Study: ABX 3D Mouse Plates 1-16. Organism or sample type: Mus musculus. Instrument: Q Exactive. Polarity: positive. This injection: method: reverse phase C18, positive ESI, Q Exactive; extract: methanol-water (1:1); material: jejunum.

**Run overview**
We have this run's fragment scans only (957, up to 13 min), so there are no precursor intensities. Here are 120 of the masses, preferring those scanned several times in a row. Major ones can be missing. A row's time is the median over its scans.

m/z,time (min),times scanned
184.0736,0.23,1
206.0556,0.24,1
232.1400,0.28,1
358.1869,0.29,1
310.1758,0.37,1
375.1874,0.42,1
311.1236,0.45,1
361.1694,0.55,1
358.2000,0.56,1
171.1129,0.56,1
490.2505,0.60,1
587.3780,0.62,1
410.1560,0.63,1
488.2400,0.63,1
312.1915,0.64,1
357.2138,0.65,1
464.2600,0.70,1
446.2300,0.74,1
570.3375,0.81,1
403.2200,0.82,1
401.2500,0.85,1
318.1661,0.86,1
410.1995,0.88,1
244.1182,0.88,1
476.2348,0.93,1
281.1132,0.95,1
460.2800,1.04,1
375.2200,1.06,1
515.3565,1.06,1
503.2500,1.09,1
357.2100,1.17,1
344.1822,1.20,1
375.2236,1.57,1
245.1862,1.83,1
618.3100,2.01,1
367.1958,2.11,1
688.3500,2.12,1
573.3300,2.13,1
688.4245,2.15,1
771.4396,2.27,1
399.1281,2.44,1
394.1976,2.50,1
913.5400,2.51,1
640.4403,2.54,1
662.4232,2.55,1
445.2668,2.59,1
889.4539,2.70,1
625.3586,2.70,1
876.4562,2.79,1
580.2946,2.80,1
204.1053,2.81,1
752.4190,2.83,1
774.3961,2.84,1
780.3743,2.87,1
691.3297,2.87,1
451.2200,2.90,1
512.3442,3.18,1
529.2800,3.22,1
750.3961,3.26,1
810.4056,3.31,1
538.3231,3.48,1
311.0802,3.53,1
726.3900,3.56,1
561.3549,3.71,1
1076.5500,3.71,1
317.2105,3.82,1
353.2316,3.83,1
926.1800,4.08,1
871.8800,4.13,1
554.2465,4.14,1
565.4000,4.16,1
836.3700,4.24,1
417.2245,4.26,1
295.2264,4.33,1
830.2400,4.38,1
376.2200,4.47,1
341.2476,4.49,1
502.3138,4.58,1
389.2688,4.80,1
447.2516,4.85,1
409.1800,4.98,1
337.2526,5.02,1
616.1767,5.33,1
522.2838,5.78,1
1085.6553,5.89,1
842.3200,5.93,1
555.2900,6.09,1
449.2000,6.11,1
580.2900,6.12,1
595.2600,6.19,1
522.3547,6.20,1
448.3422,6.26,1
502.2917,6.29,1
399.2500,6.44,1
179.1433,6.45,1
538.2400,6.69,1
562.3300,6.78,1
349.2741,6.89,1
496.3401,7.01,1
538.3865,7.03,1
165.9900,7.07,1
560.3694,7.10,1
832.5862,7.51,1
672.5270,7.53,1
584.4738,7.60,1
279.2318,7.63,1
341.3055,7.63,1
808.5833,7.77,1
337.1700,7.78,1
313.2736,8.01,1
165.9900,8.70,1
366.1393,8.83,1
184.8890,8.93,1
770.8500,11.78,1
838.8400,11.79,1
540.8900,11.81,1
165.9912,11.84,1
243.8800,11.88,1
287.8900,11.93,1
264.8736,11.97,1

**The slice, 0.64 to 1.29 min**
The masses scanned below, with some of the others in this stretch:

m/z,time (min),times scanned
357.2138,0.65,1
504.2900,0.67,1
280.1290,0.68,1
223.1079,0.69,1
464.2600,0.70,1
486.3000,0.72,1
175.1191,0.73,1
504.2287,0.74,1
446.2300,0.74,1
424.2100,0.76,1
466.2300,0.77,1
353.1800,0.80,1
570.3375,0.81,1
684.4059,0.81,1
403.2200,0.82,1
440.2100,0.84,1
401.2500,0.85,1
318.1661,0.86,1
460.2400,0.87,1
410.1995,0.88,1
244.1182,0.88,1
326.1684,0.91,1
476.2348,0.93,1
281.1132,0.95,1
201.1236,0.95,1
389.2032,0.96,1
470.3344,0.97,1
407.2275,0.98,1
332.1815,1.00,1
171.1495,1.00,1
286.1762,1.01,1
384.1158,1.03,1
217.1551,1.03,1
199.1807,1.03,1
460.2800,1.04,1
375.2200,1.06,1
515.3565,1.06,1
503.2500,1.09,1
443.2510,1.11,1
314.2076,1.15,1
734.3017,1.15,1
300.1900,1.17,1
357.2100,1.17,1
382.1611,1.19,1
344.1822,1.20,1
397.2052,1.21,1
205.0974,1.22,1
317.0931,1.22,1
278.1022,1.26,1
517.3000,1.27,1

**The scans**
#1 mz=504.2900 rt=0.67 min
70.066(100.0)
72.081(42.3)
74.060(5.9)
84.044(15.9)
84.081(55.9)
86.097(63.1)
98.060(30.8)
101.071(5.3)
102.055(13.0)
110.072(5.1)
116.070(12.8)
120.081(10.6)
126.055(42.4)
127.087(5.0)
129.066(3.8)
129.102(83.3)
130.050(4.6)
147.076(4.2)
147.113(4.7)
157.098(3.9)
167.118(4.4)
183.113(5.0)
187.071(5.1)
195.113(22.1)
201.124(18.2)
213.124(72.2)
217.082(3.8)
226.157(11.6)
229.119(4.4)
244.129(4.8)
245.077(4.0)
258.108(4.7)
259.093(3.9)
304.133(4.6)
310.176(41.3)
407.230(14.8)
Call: Fragments with one fitting formula: 127.087 C6H11N2O+, 126.055 C6H8NO2+, 120.081 C8H10N+, 116.070 C5H10NO2+, 110.072 C5H8N3+, 102.055 C4H8NO2+, 101.071 C4H9N2O+, 98.060 C5H8NO+, 86.097 C5H12N+, 84.081 C5H10N+, 84.044 C4H6NO+, 74.060 C3H8NO+, 72.081 C4H10N+, 70.066 C4H8N+.

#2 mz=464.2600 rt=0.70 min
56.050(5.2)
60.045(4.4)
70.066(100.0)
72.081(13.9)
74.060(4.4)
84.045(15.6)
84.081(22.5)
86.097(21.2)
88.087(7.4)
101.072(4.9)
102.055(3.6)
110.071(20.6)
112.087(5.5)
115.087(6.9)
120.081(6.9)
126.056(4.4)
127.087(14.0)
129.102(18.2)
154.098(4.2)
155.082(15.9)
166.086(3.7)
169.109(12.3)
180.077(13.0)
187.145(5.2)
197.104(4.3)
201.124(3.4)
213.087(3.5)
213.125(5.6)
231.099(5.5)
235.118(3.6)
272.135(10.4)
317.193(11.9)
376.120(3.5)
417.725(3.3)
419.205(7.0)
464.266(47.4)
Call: Tentative composition C21H34N7O5+. Estimated probability 0.63.
Fragment ions: 464.266: precursor; 419.205: C19H27N6O5+; 317.193: C12H25N6O4+; 272.135: C10H18N5O4+; 213.125: C10H17N2O3+; 197.104: C8H13N4O2+; 187.145: C9H19N2O2+; 180.077: C8H10N3O2+; 169.109: C7H13N4O+; 155.082: C7H11N2O2+; 154.098: C7H12N3O+; 127.087: C6H11N2O+; 126.056: C6H8NO2+; 120.081: C8H10N+; 115.087: C5H11N2O+; 112.087: C5H10N3+; 110.071: C5H8N3+; 101.072: C4H9N2O+; 88.087: C3H10N3+; 86.097: C5H12N+; 84.081: C5H10N+; 84.045: C4H6NO+; 74.060: C3H8NO+; 72.081: C4H10N+; 70.066: C4H8N+; 60.045: C2H6NO+; 56.050: C3H6N+

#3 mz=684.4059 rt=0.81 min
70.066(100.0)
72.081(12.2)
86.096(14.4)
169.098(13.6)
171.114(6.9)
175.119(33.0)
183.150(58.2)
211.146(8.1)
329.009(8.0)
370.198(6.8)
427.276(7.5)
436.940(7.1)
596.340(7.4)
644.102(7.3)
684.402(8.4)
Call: C30H54N9O9+; most likely C30H53N9O9 as [M+H]+. No structure assigned. Estimated probability 0.82.
Fragment ions: 684.402: precursor; 596.340: C27H46N7O8+; 183.150: C10H19N2O+; 175.119: C6H15N4O2+; 171.114: C8H15N2O2+; 169.098: C8H13N2O2+; 86.096: C5H12N+; 72.081: C4H10N+; 70.066: C4H8N+

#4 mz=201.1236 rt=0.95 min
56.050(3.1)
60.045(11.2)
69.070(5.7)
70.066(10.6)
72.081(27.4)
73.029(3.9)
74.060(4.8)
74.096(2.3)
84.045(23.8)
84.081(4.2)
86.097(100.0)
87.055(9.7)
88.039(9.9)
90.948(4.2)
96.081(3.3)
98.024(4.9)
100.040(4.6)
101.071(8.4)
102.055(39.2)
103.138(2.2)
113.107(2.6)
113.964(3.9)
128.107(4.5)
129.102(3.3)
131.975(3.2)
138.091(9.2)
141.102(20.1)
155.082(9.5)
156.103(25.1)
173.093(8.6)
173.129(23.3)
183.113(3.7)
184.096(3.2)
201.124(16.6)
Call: Ion formula C9H17N2O3+; adduct and structure open. Estimated probability 1.00.
Fragment ions: 201.124: precursor; 173.129: C8H17N2O2+; 156.103: C8H14NO2+; 155.082: C7H11N2O2+; 141.102: C7H13N2O+; 138.091: C8H12NO+; 128.107: C7H14NO+; 102.055: C4H8NO2+; 101.071: C4H9N2O+; 100.040: C4H6NO2+; 98.024: C4H4NO2+; 88.039: C3H6NO2+; 87.055: C3H7N2O+; 86.097: C5H12N+; 84.081: C5H10N+; 84.045: C4H6NO+; 74.060: C3H8NO+; 72.081: C4H10N+; 70.066: C4H8N+; 69.070: C5H9+; 60.045: C2H6NO+

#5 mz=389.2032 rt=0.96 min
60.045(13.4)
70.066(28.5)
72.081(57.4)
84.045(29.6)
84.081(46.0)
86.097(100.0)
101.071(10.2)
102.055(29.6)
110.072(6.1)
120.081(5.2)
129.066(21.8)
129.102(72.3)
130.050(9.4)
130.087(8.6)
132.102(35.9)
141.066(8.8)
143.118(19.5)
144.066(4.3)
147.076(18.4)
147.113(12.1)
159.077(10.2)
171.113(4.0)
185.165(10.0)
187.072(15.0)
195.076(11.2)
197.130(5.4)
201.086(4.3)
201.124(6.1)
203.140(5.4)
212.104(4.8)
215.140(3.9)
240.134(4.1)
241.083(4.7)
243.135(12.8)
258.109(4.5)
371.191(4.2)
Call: C16H29N4O7+; most likely C16H28N4O7 as [M+H]+. No structure assigned. Estimated probability 0.99.
Candidates for C16H28N4O7 [M+H]+, with the chance of each: 0.06 Gln-Glu-Ile, CCC(C)C(NC(=O)C(CCC(=O)O)NC(=O)C(N)CCC(N)=O)C(=O)O; 0.04 Glu-Gln-Ile, CCC(C)C(NC(=O)C(CCC(N)=O)NC(=O)C(N)CCC(=O)O)C(=O)O; 0.90 other
Fragment ions: 258.109: C10H16N3O5+; 243.135: C11H19N2O4+; 241.083: C10H13N2O5+; 240.134: C11H18N3O3+; 212.104: C9H14N3O3+; 203.140: C9H19N2O3+; 201.124: C9H17N2O3+; 197.130: C10H17N2O2+; 195.076: C9H11N2O3+; 187.072: C7H11N2O4+; 185.165: C10H21N2O+; 159.077: C6H11N2O3+; 147.113: C6H15N2O2+; 147.076: C5H11N2O3+; 144.066: C6H10NO3+; 143.118: C7H15N2O+; 141.066: C6H9N2O2+; 132.102: C6H14NO2+; 130.087: C6H12NO2+; 130.050: C5H8NO3+; 129.066: C5H9N2O2+; 120.081: C8H10N+; 110.072: C5H8N3+; 102.055: C4H8NO2+; 101.071: C4H9N2O+; 86.097: C5H12N+; 84.081: C5H10N+; 84.045: C4H6NO+; 72.081: C4H10N+; 70.066: C4H8N+; 60.045: C2H6NO+

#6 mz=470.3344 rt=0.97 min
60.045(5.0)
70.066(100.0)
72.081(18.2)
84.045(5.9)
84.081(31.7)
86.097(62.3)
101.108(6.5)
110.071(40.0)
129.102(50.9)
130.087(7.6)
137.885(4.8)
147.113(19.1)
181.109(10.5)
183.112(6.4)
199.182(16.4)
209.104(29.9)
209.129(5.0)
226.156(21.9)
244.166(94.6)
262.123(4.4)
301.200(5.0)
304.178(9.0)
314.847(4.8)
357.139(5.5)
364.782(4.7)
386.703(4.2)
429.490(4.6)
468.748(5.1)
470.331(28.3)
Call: C23H44N5O5+; most likely C23H43N5O5 as [M+H]+. No structure assigned. Estimated probability 0.97.
Fragment ions: 470.331: precursor; 301.200: C16H29O5+; 244.166: C11H22N3O3+; 226.156: C11H20N3O2+; 209.129: C11H17N2O2+; 209.104: C9H13N4O2+; 199.182: C11H23N2O+; 181.109: C8H13N4O+; 147.113: C6H15N2O2+; 130.087: C6H12NO2+; 110.071: C5H8N3+; 101.108: C5H13N2+; 86.097: C5H12N+; 84.081: C5H10N+; 84.045: C4H6NO+; 72.081: C4H10N+; 70.066: C4H8N+; 60.045: C2H6NO+

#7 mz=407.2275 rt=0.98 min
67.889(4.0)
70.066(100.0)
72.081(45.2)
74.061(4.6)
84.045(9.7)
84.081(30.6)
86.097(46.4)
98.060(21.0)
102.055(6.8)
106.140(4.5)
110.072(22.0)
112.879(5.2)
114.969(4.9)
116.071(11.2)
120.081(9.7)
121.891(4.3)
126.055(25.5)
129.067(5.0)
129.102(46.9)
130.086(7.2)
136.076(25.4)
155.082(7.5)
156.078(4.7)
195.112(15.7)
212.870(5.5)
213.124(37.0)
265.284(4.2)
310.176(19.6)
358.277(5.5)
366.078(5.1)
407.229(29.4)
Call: C20H31N4O5+; most likely C20H30N4O5 as [M+H]+. No structure assigned. Estimated probability 0.98.
Candidates for C20H30N4O5 [M+H]+, with the chance of each: 0.22 O=C(O)C1CCCN1C(=O)C1CCCN1C(=O)C1CCCN1C(=O)C1CCCN1 (in silico); 0.78 other
Fragment ions: 407.229: precursor; 310.176: C15H24N3O4+; 213.124: C10H17N2O3+; 195.112: C10H15N2O2+; 156.078: C6H10N3O2+; 155.082: C7H11N2O2+; 136.076: C8H10NO+; 130.086: C6H12NO2+; 129.067: C5H9N2O2+; 126.055: C6H8NO2+; 120.081: C8H10N+; 116.071: C5H10NO2+; 110.072: C5H8N3+; 102.055: C4H8NO2+; 98.060: C5H8NO+; 86.097: C5H12N+; 84.081: C5H10N+; 84.045: C4H6NO+; 74.061: C3H8NO+; 72.081: C4H10N+; 70.066: C4H8N+

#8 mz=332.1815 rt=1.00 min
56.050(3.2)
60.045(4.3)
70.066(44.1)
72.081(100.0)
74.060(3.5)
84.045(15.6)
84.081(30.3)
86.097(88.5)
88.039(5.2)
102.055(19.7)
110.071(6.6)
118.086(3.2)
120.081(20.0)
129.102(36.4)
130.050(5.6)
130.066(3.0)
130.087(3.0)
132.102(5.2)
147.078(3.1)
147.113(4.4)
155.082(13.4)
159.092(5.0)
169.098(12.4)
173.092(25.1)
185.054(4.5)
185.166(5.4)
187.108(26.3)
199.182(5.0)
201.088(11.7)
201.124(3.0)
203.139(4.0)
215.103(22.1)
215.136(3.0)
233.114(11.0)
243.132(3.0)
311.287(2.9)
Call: C14H26N3O6+; most likely C14H25N3O6 as [M+H]+. No structure assigned. Estimated probability 0.97.
Candidates for C14H25N3O6 [M+H]+, with the chance of each: 0.17 Glu-Ala-Leu, CC(C)CC(NC(=O)C(C)NC(=O)C(N)CCC(=O)O)C(=O)O; 0.12 Glu-Ala-Ile, CCC(C)C(NC(=O)C(C)NC(=O)C(N)CCC(=O)O)C(=O)O; 0.71 other
Fragment ions: 233.114: C9H17N2O5+; 215.103: C9H15N2O4+; 201.088: C8H13N2O4+; 187.108: C8H15N2O3+; 173.092: C7H13N2O3+; 169.098: C8H13N2O2+; 159.092: C10H11N2+; 155.082: C7H11N2O2+; 147.113: C6H15N2O2+; 132.102: C6H14NO2+; 130.050: C5H8NO3+; 120.081: C8H10N+; 110.071: C5H8N3+; 102.055: C4H8NO2+; 88.039: C3H6NO2+; 86.097: C5H12N+; 84.081: C5H10N+; 84.045: C4H6NO+; 72.081: C4H10N+; 70.066: C4H8N+; 60.045: C2H6NO+

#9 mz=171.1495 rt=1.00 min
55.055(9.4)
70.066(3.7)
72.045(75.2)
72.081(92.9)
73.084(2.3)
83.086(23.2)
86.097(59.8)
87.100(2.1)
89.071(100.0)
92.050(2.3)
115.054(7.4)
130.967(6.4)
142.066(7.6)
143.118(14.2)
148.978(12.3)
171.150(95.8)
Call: C9H19N2O+; most likely C9H18N2O as [M+H]+. No structure assigned. Estimated probability 0.98.
Candidates for C9H18N2O [M+H]+, with the chance of each: 0.17 3-Cyclohexyl-1,1-dimethylurea, CN(C)C(=O)NC1CCCCC1; 0.83 other
Fragment ions: 171.150: precursor; 143.118: C7H15N2O+; 89.071: C3H9N2O+; 86.097: C5H12N+; 83.086: C6H11+; 72.081: C4H10N+; 72.045: C3H6NO+; 55.055: C4H7+

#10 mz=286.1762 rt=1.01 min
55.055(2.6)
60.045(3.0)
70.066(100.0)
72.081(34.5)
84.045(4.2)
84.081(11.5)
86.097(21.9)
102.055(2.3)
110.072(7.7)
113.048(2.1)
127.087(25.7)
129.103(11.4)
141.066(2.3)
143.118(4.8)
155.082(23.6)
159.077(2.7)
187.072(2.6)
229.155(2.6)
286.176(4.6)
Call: C13H24N3O4+; most likely C13H23N3O4 as [M+H]+. No structure assigned. Estimated probability 0.99.
Candidates for C13H23N3O4 [M+H]+, with the chance of each: 0.16 Gly-Pro-Ile, CCC(C)C(NC(=O)C1CCCN1C(=O)CN)C(=O)O; 0.10 Gly-Pro-Leu, CC(C)CC(NC(=O)C1CCCN1C(=O)CN)C(=O)O; 0.74 other
Fragment ions: 286.176: precursor; 155.082: C7H11N2O2+; 143.118: C7H15N2O+; 127.087: C6H11N2O+; 110.072: C5H8N3+; 86.097: C5H12N+; 84.081: C5H10N+; 84.045: C4H6NO+; 72.081: C4H10N+; 70.066: C4H8N+

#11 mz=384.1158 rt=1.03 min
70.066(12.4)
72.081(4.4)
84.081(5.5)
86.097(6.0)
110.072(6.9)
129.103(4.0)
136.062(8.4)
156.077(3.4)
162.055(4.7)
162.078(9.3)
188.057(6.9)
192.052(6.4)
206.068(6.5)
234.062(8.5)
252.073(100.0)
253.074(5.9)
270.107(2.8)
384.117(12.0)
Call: Formula C14H17N5O8, ion [M+H]+. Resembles S-N6-succinyladenosine (O=C(O)CC(Nc1ncnc2c1ncn2C1OC(CO)C(O)C1O)C(=O)O) but not peak for peak; possibly an isomer.
Fragment ions: 384.117: precursor; 252.073: C9H10N5O4+; 234.062: C9H8N5O3+; 206.068: C8H8N5O2+; 192.052: C7H6N5O2+; 188.057: C8H6N5O+; 162.078: C7H8N5+; 136.062: C5H6N5+

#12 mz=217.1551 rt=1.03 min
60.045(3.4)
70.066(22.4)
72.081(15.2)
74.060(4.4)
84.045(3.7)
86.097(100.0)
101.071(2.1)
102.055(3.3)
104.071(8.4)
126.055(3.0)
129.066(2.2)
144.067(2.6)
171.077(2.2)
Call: C10H21N2O3+; most likely C10H20N2O3 as [M+H]+. No structure assigned. Estimated probability 0.96. Class: Carboxylic acids and derivatives.
Fragment ions: 104.071: C4H10NO2+; 86.097: C5H12N+; 74.060: C3H8NO+; 72.081: C4H10N+; 70.066: C4H8N+

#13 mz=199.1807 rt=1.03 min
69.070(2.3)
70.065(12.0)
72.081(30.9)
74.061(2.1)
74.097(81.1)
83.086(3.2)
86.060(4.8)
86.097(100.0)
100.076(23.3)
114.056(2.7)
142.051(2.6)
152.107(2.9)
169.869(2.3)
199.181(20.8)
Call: Ion formula C11H23N2O+; adduct and structure open. May be an in-source fragment. Estimated probability 0.94.
Fragment ions: 199.181: precursor; 100.076: C5H10NO+; 86.097: C5H12N+; 86.060: C4H8NO+; 74.097: C4H12N+; 72.081: C4H10N+; 70.065: C4H8N+

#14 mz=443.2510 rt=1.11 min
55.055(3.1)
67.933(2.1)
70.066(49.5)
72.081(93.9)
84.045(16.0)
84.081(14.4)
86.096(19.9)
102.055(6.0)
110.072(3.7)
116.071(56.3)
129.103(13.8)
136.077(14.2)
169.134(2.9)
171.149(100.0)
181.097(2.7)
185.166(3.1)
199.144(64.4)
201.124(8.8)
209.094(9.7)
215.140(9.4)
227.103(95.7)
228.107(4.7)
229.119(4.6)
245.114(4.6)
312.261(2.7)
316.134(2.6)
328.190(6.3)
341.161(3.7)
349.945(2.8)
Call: C20H35N4O7+; most likely C20H34N4O7 as [M+H]+. No structure assigned. Estimated probability 1.00.
Candidates for C20H34N4O7 [M+H]+, with the chance of each: 0.18 CC(C)C(N)C(=O)NC(C(=O)NC(CCC(=O)O)C(=O)N1CCCC1C(=O)O)C(C)C (in silico); 0.82 other
Fragment ions: 245.114: C10H17N2O5+; 229.119: C10H17N2O4+; 227.103: C10H15N2O4+; 215.140: C10H19N2O3+; 201.124: C9H17N2O3+; 199.144: C10H19N2O2+; 171.149: C9H19N2O+; 136.077: C8H10NO+; 116.071: C5H10NO2+; 102.055: C4H8NO2+; 86.096: C5H12N+; 84.081: C5H10N+; 84.045: C4H6NO+; 72.081: C4H10N+; 70.066: C4H8N+

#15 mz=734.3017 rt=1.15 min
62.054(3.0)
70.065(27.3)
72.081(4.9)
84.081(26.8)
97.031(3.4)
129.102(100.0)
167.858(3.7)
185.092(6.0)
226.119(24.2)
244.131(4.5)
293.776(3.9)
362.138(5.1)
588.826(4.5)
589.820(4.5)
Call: C29H48N7O13S+; most likely C29H47N7O13S as [M+H]+. No structure assigned. Estimated probability 0.91. Class: Polypeptides.
Candidates for C29H47N7O13S [M+H]+, with the chance of each: 0.10 CSCCC(NC(=O)C(CC(=O)O)NC(=O)C1CCCN1C(=O)C(CCC(=O)O)NC(=O)C(CCCCN)NC(=O)C(N)CC(=O)O)C(=O)O (in silico); 0.04 CSCCC(NC(=O)C(CC(=O)O)NC(=O)C1CCCN1C(=O)C(CCC(=O)O)NC(=O)C(CC(=O)O)NC(=O)C(N)CCCCN)C(=O)O (in silico); 0.86 other
Fragment ions: 244.131: C11H14N7+; 226.119: C10H16N3O3+; 185.092: C8H13N2O3+; 84.081: C5H10N+; 72.081: C4H10N+; 70.065: C4H8N+

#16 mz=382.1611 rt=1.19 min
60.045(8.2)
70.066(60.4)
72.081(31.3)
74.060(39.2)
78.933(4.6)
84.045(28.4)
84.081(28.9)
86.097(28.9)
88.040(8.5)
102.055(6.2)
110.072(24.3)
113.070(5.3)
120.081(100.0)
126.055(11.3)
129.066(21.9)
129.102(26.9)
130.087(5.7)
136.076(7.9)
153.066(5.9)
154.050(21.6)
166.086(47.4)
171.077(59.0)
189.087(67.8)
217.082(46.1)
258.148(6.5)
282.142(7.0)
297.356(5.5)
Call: C17H24N3O7+; most likely C17H23N3O7 as [M+H]+. No structure assigned. Estimated probability 0.96.
Candidates for C17H23N3O7 [M+H]+, with the chance of each: 0.09 Asp-Thr-Phe, CC(O)C(NC(=O)C(N)CC(=O)O)C(=O)NC(Cc1ccccc1)C(=O)O; 0.07 Ser-Glu-Phe, NC(CO)C(=O)NC(CCC(=O)O)C(=O)NC(Cc1ccccc1)C(=O)O; 0.04 Glu-Ser-Phe, NC(CCC(=O)O)C(=O)NC(CO)C(=O)NC(Cc1ccccc1)C(=O)O; 0.80 other
Fragment ions: 217.082: C8H13N2O5+; 189.087: C7H13N2O4+; 171.077: C7H11N2O3+; 166.086: C9H12NO2+; 154.050: C7H8NO3+; 153.066: C7H9N2O2+; 136.076: C8H10NO+; 130.087: C6H12NO2+; 129.066: C5H9N2O2+; 126.055: C6H8NO2+; 120.081: C8H10N+; 113.070: C5H9N2O+; 110.072: C5H8N3+; 102.055: C4H8NO2+; 88.040: C3H6NO2+; 86.097: C5H12N+; 84.081: C5H10N+; 84.045: C4H6NO+; 74.060: C3H8NO+; 72.081: C4H10N+; 70.066: C4H8N+; 60.045: C2H6NO+

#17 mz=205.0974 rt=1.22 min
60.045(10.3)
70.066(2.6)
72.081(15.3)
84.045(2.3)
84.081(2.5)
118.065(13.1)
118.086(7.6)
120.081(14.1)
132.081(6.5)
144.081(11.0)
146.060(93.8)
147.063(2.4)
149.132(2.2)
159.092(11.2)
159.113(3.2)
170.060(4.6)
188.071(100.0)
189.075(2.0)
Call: Tryptophan, C11H12N2O2, [M+H]+, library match (level 2). SMILES NC(Cc1c[nH]c2ccccc12)C(=O)O Could also be O=C(O)CNCc1c[nH]c2ccccc12.
Fragment ions: 188.071: C11H10NO2+; 170.060: C11H8NO+; 159.092: C10H11N2+; 146.060: C9H8NO+; 144.081: C10H10N+; 132.081: C9H10N+; 118.065: C8H8N+

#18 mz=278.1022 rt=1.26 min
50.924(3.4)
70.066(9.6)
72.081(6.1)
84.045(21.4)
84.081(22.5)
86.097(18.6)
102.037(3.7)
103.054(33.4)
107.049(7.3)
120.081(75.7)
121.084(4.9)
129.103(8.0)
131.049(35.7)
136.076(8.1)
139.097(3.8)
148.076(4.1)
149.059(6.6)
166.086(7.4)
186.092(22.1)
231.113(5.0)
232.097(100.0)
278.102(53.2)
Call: Ion formula C14H16NO5+; adduct and structure open. Estimated probability 0.99.
Fragment ions: 278.102: precursor; 232.097: C13H14NO3+; 186.092: C12H12NO+; 166.086: C9H12NO2+; 149.059: C9H9O2+; 148.076: C9H10NO+; 136.076: C8H10NO+; 131.049: C9H7O+; 120.081: C8H10N+; 107.049: C7H7O+; 103.054: C8H7+; 84.081: C5H10N+; 84.045: C4H6NO+; 72.081: C4H10N+; 70.066: C4H8N+

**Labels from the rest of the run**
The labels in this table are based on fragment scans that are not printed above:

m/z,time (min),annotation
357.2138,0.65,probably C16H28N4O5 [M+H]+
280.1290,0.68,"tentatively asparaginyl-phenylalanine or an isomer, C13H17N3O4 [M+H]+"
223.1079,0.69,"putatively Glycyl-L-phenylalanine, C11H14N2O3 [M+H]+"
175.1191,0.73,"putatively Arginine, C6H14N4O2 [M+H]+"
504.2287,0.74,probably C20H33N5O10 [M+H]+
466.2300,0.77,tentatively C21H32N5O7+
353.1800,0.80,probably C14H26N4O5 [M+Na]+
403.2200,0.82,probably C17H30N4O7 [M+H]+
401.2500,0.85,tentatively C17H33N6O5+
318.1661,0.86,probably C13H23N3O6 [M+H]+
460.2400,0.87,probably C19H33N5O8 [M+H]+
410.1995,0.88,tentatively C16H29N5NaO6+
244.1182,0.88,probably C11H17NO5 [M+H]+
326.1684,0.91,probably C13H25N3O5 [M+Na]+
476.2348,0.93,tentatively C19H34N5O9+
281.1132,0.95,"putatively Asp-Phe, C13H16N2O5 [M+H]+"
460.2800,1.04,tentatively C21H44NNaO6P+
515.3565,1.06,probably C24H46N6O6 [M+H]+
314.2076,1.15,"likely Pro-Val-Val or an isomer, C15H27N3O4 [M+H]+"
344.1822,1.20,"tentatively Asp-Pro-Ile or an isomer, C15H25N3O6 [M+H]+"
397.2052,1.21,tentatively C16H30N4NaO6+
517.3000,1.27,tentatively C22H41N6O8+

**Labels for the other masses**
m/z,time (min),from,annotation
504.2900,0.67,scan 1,not assigned
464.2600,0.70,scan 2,tentatively C21H34N7O5+
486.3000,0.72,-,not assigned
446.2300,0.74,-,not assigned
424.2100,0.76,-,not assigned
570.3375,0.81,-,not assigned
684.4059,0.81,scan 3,probably C30H53N9O9 [M+H]+
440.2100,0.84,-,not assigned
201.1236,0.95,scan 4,C9H17N2O3+
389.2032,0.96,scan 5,probably C16H28N4O7 [M+H]+
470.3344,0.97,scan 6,probably C23H43N5O5 [M+H]+
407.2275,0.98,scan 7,probably C20H30N4O5 [M+H]+
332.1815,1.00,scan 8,probably C14H25N3O6 [M+H]+
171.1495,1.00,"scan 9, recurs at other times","probably C9H18N2O [M+H]+ (perhaps background, or a peak's tail)"
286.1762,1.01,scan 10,probably C13H23N3O4 [M+H]+
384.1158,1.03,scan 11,"tentatively S-N6-succinyladenosine or an isomer, C14H17N5O8 [M+H]+"
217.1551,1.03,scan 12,probably C10H20N2O3 [M+H]+
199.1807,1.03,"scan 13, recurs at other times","C11H23N2O+ (perhaps background, or a peak's tail)"
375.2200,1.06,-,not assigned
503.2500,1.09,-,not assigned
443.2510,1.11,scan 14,probably C20H34N4O7 [M+H]+
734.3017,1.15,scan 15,probably C29H47N7O13S [M+H]+
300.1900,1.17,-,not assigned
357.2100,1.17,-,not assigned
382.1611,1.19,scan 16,probably C17H23N3O7 [M+H]+
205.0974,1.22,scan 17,"putatively Tryptophan or an isomer, C11H12N2O2 [M+H]+"
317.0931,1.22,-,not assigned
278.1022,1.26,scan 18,C14H16NO5+